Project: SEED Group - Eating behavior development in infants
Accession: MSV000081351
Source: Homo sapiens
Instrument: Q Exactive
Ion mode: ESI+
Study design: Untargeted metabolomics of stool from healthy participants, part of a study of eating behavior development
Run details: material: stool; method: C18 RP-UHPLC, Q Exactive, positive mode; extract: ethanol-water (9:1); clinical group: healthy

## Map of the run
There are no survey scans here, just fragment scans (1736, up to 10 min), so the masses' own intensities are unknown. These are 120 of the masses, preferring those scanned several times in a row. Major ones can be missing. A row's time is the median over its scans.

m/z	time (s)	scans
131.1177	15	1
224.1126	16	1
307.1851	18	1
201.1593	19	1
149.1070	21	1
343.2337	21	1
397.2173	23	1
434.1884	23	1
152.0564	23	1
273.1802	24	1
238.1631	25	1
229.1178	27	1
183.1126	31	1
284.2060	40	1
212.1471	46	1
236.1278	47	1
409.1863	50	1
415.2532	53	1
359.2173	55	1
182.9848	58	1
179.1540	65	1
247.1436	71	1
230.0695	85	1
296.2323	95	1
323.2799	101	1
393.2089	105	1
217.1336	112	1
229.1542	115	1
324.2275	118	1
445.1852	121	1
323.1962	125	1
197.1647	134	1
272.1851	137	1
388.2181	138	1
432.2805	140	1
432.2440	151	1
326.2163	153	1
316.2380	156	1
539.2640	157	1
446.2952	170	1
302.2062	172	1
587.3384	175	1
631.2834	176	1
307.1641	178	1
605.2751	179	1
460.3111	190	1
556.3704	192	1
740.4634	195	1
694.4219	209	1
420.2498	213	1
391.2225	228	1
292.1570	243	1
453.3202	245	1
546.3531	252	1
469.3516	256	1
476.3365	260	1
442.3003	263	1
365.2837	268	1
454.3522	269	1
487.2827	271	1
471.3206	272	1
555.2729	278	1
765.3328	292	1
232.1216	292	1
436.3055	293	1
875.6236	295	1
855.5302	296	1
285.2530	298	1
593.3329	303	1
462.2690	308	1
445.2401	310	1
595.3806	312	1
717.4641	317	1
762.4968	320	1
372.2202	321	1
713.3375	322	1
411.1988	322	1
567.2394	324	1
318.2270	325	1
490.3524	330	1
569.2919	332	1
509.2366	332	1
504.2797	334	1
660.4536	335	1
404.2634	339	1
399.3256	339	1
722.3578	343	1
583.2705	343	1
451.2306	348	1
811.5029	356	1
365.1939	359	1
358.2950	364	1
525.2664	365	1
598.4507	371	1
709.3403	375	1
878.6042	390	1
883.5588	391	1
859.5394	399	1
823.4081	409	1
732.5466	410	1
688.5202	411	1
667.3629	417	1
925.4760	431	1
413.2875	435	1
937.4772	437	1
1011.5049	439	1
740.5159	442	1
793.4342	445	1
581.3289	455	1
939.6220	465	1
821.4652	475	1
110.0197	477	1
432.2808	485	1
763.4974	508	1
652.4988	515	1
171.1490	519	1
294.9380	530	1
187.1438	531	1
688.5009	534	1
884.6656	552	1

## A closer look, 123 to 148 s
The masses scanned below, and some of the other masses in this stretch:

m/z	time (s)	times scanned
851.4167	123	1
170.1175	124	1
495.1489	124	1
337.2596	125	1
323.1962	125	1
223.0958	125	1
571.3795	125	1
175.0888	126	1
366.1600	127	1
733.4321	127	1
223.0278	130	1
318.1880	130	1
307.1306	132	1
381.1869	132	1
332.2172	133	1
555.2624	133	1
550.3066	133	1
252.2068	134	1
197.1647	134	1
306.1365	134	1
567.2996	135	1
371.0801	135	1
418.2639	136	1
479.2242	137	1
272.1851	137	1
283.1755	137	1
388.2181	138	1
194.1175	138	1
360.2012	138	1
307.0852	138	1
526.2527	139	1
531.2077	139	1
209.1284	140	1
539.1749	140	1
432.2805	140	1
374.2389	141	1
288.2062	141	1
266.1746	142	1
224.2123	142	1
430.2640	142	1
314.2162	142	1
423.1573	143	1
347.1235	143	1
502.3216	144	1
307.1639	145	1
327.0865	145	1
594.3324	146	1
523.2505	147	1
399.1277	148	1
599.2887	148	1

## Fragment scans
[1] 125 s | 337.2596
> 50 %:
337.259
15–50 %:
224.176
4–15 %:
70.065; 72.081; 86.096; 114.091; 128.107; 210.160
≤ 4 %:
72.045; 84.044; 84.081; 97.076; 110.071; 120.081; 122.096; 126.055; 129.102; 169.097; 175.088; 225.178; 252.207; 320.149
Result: Best ion formula, uncertain: C18H33N4O2+. Estimated probability 0.51.
Annotated peaks: 337.259: C18H33N4O2+ precursor; 252.207: C14H26N3O+; 224.176: C12H22N3O+; 210.160: C11H20N3O+; 169.097: C8H13N2O2+; 129.102: C6H13N2O+; 128.107: C7H14NO+; 126.055: C6H8NO2+; 122.096: C8H12N+; 120.081: C8H10N+; 114.091: C6H12NO+; 110.071: C5H8N3+; 97.076: C5H9N2+; 86.096: C5H12N+; 84.081: C5H10N+; 84.044: C4H6NO+; 72.081: C4H10N+; 72.045: C3H6NO+; 70.065: C4H8N+

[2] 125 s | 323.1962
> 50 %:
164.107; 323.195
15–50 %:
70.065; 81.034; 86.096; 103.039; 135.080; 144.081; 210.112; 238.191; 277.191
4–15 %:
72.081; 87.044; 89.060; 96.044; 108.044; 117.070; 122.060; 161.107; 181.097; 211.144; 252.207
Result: Best ion formula, uncertain: C17H27N2O4+. This scan alone may not settle the call. Estimated probability 0.90.
Annotated peaks: 323.195: C17H27N2O4+ precursor; 277.191: C16H25N2O2+; 211.144: C11H19N2O2+; 210.112: C11H16NO3+; 181.097: C9H13N2O2+; 164.107: C10H14NO+; 161.107: C10H13N2+; 144.081: C10H10N+; 135.080: C9H11O+; 122.060: C7H8NO+; 117.070: C9H9+; 108.044: C6H6NO+; 103.039: C4H7O3+; 96.044: C5H6NO+; 87.044: C4H7O2+; 86.096: C5H12N+; 81.034: C5H5O+; 72.081: C4H10N+; 70.065: C4H8N+

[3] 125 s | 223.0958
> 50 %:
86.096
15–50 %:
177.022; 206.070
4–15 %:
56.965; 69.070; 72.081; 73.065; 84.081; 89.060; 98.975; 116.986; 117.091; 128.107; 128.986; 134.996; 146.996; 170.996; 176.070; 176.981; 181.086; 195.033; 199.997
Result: Mass differences fit NH3 to 206.070, C2H2O to 181.086. Low-mass fragments fit 117.091 C6H13O2+, 89.060 C4H9O2+, 86.096 C5H12N+, 84.081 C5H10N+, 73.065 C4H9O+, 72.081 C4H10N+, 69.070 C5H9+. Commonly read as 86.096 (leucine or isoleucine immonium), though other structures fit. Candidate ion formulas, none certain: C7H16ClN4O2+, score 0.11. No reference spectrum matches.

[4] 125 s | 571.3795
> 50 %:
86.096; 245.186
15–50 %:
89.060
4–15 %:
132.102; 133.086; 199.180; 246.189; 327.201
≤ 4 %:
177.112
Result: Low-mass fragments fit 132.102 C6H14NO2+, 89.060 C4H9O2+, 86.096 C5H12N+. Commonly read as 89.060 (polyethylene glycol unit), 86.096 (leucine or isoleucine immonium), though other structures fit. Candidate ion formulas, none certain: C26H55N2O11+, score 0.22. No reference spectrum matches.

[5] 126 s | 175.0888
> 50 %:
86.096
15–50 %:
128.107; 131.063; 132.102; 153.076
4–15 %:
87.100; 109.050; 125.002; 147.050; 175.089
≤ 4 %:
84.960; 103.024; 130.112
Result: Low-mass fragments fit 128.107 C7H14NO+, 86.096 C5H12N+. Commonly read as 86.096 (leucine or isoleucine immonium), though other structures fit. No formula scored well. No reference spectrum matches.

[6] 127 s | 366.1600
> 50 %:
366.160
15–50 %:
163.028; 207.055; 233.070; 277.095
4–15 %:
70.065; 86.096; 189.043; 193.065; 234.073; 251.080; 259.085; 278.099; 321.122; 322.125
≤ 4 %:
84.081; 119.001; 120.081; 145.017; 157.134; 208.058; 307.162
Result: Low-mass fragments fit 157.134 C8H17N2O+, 120.081 C8H10N+, 86.096 C5H12N+, 84.081 C5H10N+, 70.065 C4H8N+. Commonly read as 86.096 (leucine or isoleucine immonium), 70.065 (proline immonium), though other structures fit. No formula scored well. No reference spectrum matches.

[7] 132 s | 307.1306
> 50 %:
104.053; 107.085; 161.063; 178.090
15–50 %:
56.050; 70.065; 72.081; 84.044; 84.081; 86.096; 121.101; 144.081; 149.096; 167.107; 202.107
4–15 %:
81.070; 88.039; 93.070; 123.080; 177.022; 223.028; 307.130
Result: Best ion formula, uncertain: C12H23N2O5S+. Estimated probability 0.60.
Annotated peaks: 307.130: C12H23N2O5S+ precursor; 202.107: C9H16NO4+; 178.090: C7H16NO2S+; 177.022: C6H9O4S+; 167.107: C10H15O2+; 161.063: C7H13O2S+; 149.096: C10H13O+; 144.081: C10H10N+; 123.080: C8H11O+; 121.101: C9H13+; 107.085: C8H11+; 104.053: C4H10NS+; 93.070: C7H9+; 88.039: C3H6NO2+; 86.096: C5H12N+; 84.081: C5H10N+; 84.044: C4H6NO+; 81.070: C6H9+; 72.081: C4H10N+; 70.065: C4H8N+; 56.050: C3H6N+

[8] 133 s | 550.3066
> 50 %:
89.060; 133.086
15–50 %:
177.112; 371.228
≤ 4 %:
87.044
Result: C22H48NO14+; most likely C22H44O14 as [M+NH4]+. No structure assigned. Estimated probability 0.99. Class: Organooxygen compounds.
Annotated peaks: 371.228: C16H35O9+; 177.112: C8H17O4+; 89.060: C4H9O2+
Structure candidates for C22H44O14 [M+NH4]+, most likely first: OCCOCCOCCOCCOCCOCCOCCOCCOC1OC(CO)C(O)C(O)C1O (in silico) (0.20); something else (0.80)

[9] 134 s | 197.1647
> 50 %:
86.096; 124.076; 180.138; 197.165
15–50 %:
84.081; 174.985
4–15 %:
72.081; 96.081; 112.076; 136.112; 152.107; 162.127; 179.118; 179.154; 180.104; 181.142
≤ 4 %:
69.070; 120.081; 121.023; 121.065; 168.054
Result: The ion is C11H21N2O+. Estimated probability 0.95.
Annotated peaks: 197.165: C11H21N2O+ precursor; 180.138: C11H18NO+; 179.154: C11H19N2+; 162.127: C11H16N+; 152.107: C9H14NO+; 136.112: C9H14N+; 124.076: C7H10NO+; 112.076: C6H10NO+; 96.081: C6H10N+; 86.096: C5H12N+; 84.081: C5H10N+; 72.081: C4H10N+

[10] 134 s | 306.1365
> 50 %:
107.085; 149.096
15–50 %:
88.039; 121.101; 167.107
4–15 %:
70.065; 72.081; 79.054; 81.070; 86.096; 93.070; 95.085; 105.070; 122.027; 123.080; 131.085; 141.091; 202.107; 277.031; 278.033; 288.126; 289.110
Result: C13H24NO5S+; most likely C13H23NO5S as [M+H]+. No structure assigned. Estimated probability 0.91. Class: Carboxylic acids and derivatives.
Annotated peaks: 289.110: C13H21O5S+; 288.126: C13H22NO4S+; 202.107: C9H16NO4+; 167.107: C10H15O2+; 149.096: C10H13O+; 141.091: C8H13O2+; 131.085: C10H11+; 123.080: C8H11O+; 122.027: C3H8NO2S+; 121.101: C9H13+; 107.085: C8H11+; 105.070: C8H9+; 95.085: C7H11+; 93.070: C7H9+; 88.039: C3H6NO2+; 86.096: C5H12N+; 81.070: C6H9+; 79.054: C6H7+; 72.081: C4H10N+; 70.065: C4H8N+

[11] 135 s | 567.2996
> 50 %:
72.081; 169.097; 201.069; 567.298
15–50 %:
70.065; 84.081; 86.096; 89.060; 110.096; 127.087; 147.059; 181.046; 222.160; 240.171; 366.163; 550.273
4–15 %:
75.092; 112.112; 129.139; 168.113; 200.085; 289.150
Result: Mass differences fit NH3 to 550.273. Low-mass fragments fit 169.097 C8H13N2O2+, 168.113 C8H14N3O+, 129.139 C7H17N2+, 127.087 C6H11N2O+, 112.112 C7H14N+, 110.096 C7H12N+, 89.060 C4H9O2+, 86.096 C5H12N+, 84.081 C5H10N+, 75.092 C3H11N2+, 72.081 C4H10N+, 70.065 C4H8N+. Commonly read as 89.060 (polyethylene glycol unit), 86.096 (leucine or isoleucine immonium), 84.081 (lysine or pipecolate immonium), though other structures fit. No formula scored well. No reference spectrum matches.

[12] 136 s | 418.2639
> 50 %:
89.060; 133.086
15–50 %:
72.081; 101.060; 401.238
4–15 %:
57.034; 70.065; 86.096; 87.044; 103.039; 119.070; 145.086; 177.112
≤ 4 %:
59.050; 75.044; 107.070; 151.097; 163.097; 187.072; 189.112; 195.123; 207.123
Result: C17H40NO10+; most likely C17H36O10 as [M+NH4]+. No structure assigned. Estimated probability 0.96.
Annotated peaks: 401.238: C17H37O10+; 177.112: C8H17O4+; 145.086: C7H13O3+; 119.070: C5H11O3+; 103.039: C4H7O3+; 101.060: C5H9O2+; 89.060: C4H9O2+; 87.044: C4H7O2+; 57.034: C3H5O+
Structure candidates for C17H36O10 [M+NH4]+, most likely first: OCCOCCOCCOCCOCCOCC(O)COCCOCCO (in silico) (0.08); OCCOCCOCCOCCOCC(O)COCCOCCOCCO (in silico) (0.07); something else (0.85)

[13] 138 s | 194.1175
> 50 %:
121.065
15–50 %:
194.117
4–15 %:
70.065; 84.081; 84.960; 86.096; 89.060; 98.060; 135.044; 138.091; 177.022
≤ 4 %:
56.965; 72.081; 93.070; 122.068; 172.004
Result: [M+H]+ of C11H15NO2; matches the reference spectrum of CCC(=O)NCCc1ccc(O)cc1.
Annotated peaks: 194.117: C11H16NO2+ precursor; 138.091: C8H12NO+ (*NCCc1ccc(O)cc1); 135.044: C8H7O2+; 121.065: C8H9O+ (*CCc1ccc(O)cc1); 98.060: C5H8NO+; 93.070: C7H9+; 86.096: C5H12N+; 84.081: C5H10N+; 72.081: C4H10N+; 70.065: C4H8N+

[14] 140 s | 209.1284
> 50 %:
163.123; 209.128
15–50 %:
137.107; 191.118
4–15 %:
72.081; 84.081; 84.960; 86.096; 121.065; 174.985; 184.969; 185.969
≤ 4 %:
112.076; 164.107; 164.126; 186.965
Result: The ion is C11H17N2O2+. Estimated probability 0.99.
Annotated peaks: 209.128: C11H17N2O2+ precursor; 191.118: C11H15N2O+; 163.123: C10H15N2+; 137.107: C8H13N2+; 121.065: C8H9O+; 86.096: C5H12N+; 84.081: C5H10N+; 72.081: C4H10N+

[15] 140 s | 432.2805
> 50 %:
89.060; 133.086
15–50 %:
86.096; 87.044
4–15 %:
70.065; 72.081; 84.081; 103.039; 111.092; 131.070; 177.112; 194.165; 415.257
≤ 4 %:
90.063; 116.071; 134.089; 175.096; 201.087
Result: The ion is C18H42NO10+. Estimated probability 1.00. Class: Organooxygen compounds.
Annotated peaks: 177.112: C8H17O4+; 131.070: C6H11O3+; 103.039: C4H7O3+; 89.060: C4H9O2+; 87.044: C4H7O2+

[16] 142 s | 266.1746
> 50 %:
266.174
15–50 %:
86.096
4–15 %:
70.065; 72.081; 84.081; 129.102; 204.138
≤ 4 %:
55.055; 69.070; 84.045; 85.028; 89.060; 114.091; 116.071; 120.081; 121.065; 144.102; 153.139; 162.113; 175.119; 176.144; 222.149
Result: The ion is C15H24NO3+. Estimated probability 0.98.
Annotated peaks: 266.174: C15H24NO3+ precursor; 222.149: C13H20NO2+; 204.138: C13H18NO+; 176.144: C12H18N+; 162.113: C7H16NO3+; 144.102: C7H14NO2+; 121.065: C8H9O+; 120.081: C8H10N+; 116.071: C5H10NO2+; 114.091: C6H12NO+; 86.096: C5H12N+; 85.028: C4H5O2+; 84.081: C5H10N+; 84.045: C4H6NO+; 72.081: C4H10N+; 70.065: C4H8N+; 69.070: C5H9+; 55.055: C4H7+
Structure candidates for C15H23NO3 [M+H]+, most likely first: oxprenolol, C=CCOc1ccccc1OCC(O)CNC(C)C (0.21); something else (0.79)

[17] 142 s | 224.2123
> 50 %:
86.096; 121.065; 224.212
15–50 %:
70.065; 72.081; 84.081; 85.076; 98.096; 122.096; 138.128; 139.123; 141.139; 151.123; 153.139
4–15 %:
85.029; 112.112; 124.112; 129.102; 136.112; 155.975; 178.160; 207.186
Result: Best ion formula, uncertain: C13H26N3+. This scan alone may not settle the call. Estimated probability 0.65.
Annotated peaks: 224.212: C13H26N3+ precursor; 207.186: C13H23N2+; 178.160: C12H20N+; 153.139: C9H17N2+; 151.123: C9H15N2+; 141.139: C8H17N2+; 139.123: C8H15N2+; 138.128: C9H16N+; 136.112: C9H14N+; 124.112: C8H14N+; 122.096: C8H12N+; 112.112: C7H14N+; 98.096: C6H12N+; 86.096: C5H12N+; 85.076: C4H9N2+; 84.081: C5H10N+; 72.081: C4H10N+; 70.065: C4H8N+

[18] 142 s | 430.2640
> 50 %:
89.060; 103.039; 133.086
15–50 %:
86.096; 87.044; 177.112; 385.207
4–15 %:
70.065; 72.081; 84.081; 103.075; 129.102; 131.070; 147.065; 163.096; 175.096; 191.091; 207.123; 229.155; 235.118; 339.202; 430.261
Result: The ion is C18H40NO10+. Estimated probability 1.00. Class: Carboxylic acids and derivatives.
Annotated peaks: 430.261: C18H40NO10+ precursor; 385.207: C16H33O10+; 339.202: C15H31O8+; 235.118: C10H19O6+; 207.123: C9H19O5+; 191.091: C8H15O5+; 177.112: C8H17O4+; 175.096: C8H15O4+; 163.096: C7H15O4+; 147.065: C6H11O4+; 131.070: C6H11O3+; 103.075: C5H11O2+; 103.039: C4H7O3+; 89.060: C4H9O2+; 87.044: C4H7O2+

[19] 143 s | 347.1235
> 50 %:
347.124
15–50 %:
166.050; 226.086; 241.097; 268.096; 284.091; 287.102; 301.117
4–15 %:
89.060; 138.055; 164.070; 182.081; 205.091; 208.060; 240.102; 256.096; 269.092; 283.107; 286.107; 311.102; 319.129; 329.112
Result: C17H19N2O6+; most likely C17H18N2O6 as [M+H]+. No structure assigned. Estimated probability 0.79.
Annotated peaks: 347.124: C17H19N2O6+ precursor; 329.112: C17H17N2O5+; 319.129: C16H19N2O5+; 311.102: C17H15N2O4+; 301.117: C16H17N2O4+; 287.102: C15H15N2O4+; 286.107: C16H16NO4+; 284.091: C16H14NO4+; 283.107: C16H15N2O3+; 269.092: C15H13N2O3+; 268.096: C16H14NO3+; 256.096: C15H14NO3+; 241.097: C14H13N2O2+; 240.102: C15H14NO2+; 226.086: C14H12NO2+; 208.060: C10H10NO4+; 182.081: C9H12NO3+; 166.050: C8H8NO3+; 164.070: C9H10NO2+; 138.055: C7H8NO2+; 89.060: C4H9O2+

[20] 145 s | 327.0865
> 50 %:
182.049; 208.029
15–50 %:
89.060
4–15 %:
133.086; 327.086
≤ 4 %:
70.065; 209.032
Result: [M+H]+ of C11H14N6O4S; best candidate, uncertain: CSc1nc(NC(=O)NC(C(=O)O)C(C)O)c2[nH]cnc2n1. Estimated probability 0.55.
Annotated peaks: 327.086: C11H15N6O4S+ precursor; 208.029: C7H6N5OS+; 182.049: C6H8N5S+; 89.060: C4H9O2+
Structure candidates for C11H14N6O4S [M+H]+, most likely first: CSc1nc(NC(=O)NC(C(=O)O)C(C)O)c2[nH]cnc2n1 (0.55); something else (0.45)

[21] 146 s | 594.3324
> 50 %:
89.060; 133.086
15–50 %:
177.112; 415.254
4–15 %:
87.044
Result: C24H52NO15+; most likely C24H48O15 as [M+NH4]+. No structure assigned. Estimated probability 0.99. Class: Organooxygen compounds.
Annotated peaks: 415.254: C18H39O10+; 177.112: C8H17O4+; 89.060: C4H9O2+; 87.044: C4H7O2+
Structure candidates for C24H48O15 [M+NH4]+, most likely first: OCCOCCOCCOCCOCCOCCOCCOCCOCCOC1OC(CO)C(O)C(O)C1O (in silico) (0.21); something else (0.79)

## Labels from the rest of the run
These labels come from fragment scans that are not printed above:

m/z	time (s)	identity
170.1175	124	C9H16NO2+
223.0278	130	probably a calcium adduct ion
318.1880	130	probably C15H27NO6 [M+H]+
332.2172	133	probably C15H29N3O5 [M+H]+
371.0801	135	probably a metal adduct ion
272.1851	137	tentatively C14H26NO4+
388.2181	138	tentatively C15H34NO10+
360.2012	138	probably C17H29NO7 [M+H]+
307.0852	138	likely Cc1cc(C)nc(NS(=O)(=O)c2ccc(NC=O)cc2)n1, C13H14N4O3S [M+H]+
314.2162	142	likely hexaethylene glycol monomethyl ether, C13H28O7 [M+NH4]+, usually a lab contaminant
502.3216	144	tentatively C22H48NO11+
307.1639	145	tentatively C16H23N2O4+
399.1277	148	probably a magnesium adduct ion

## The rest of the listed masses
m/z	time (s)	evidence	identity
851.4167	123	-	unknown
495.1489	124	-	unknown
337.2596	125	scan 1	tentatively C18H33N4O2+
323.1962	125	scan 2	tentatively C17H27N2O4+
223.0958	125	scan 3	unknown
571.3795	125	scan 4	unknown
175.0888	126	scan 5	unknown
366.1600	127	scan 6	unknown
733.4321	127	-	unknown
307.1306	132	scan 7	tentatively C12H23N2O5S+
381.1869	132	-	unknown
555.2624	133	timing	probably [M+Na]+ of the molecule that gives 550.3066 (C22H44O14)
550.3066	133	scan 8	probably C22H44O14 [M+NH4]+
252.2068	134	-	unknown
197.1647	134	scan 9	C11H21N2O+
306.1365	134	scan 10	probably C13H23NO5S [M+H]+
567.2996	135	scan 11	unknown
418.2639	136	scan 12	probably C17H36O10 [M+NH4]+
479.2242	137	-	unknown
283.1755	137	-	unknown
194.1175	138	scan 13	putatively CCC(=O)NCCc1ccc(O)cc1, C11H15NO2 [M+H]+
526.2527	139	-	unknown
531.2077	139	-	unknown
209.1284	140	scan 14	C11H17N2O2+
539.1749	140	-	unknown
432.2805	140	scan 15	C18H42NO10+
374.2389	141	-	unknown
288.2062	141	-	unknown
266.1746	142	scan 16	C15H24NO3+
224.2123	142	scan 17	tentatively C13H26N3+
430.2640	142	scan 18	C18H40NO10+
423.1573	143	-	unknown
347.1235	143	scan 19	probably C17H18N2O6 [M+H]+
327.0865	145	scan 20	tentatively CSc1nc(NC(=O)NC(C(=O)O)C(C)O)c2[nH]cnc2n1, C11H14N6O4S [M+H]+
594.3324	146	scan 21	probably C24H48O15 [M+NH4]+
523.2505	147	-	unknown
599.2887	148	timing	probably [M+Na]+ of the molecule that gives 594.3324 (C24H48O15)

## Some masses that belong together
- At 133 s, 2 masses probably come from one molecule, C22H44O14: 550.3066 [M+NH4]+ and 555.2624 [M+Na]+.
- At 146 s, 2 masses probably come from one molecule, C24H48O15: 594.3324 [M+NH4]+ and 599.2887 [M+Na]+.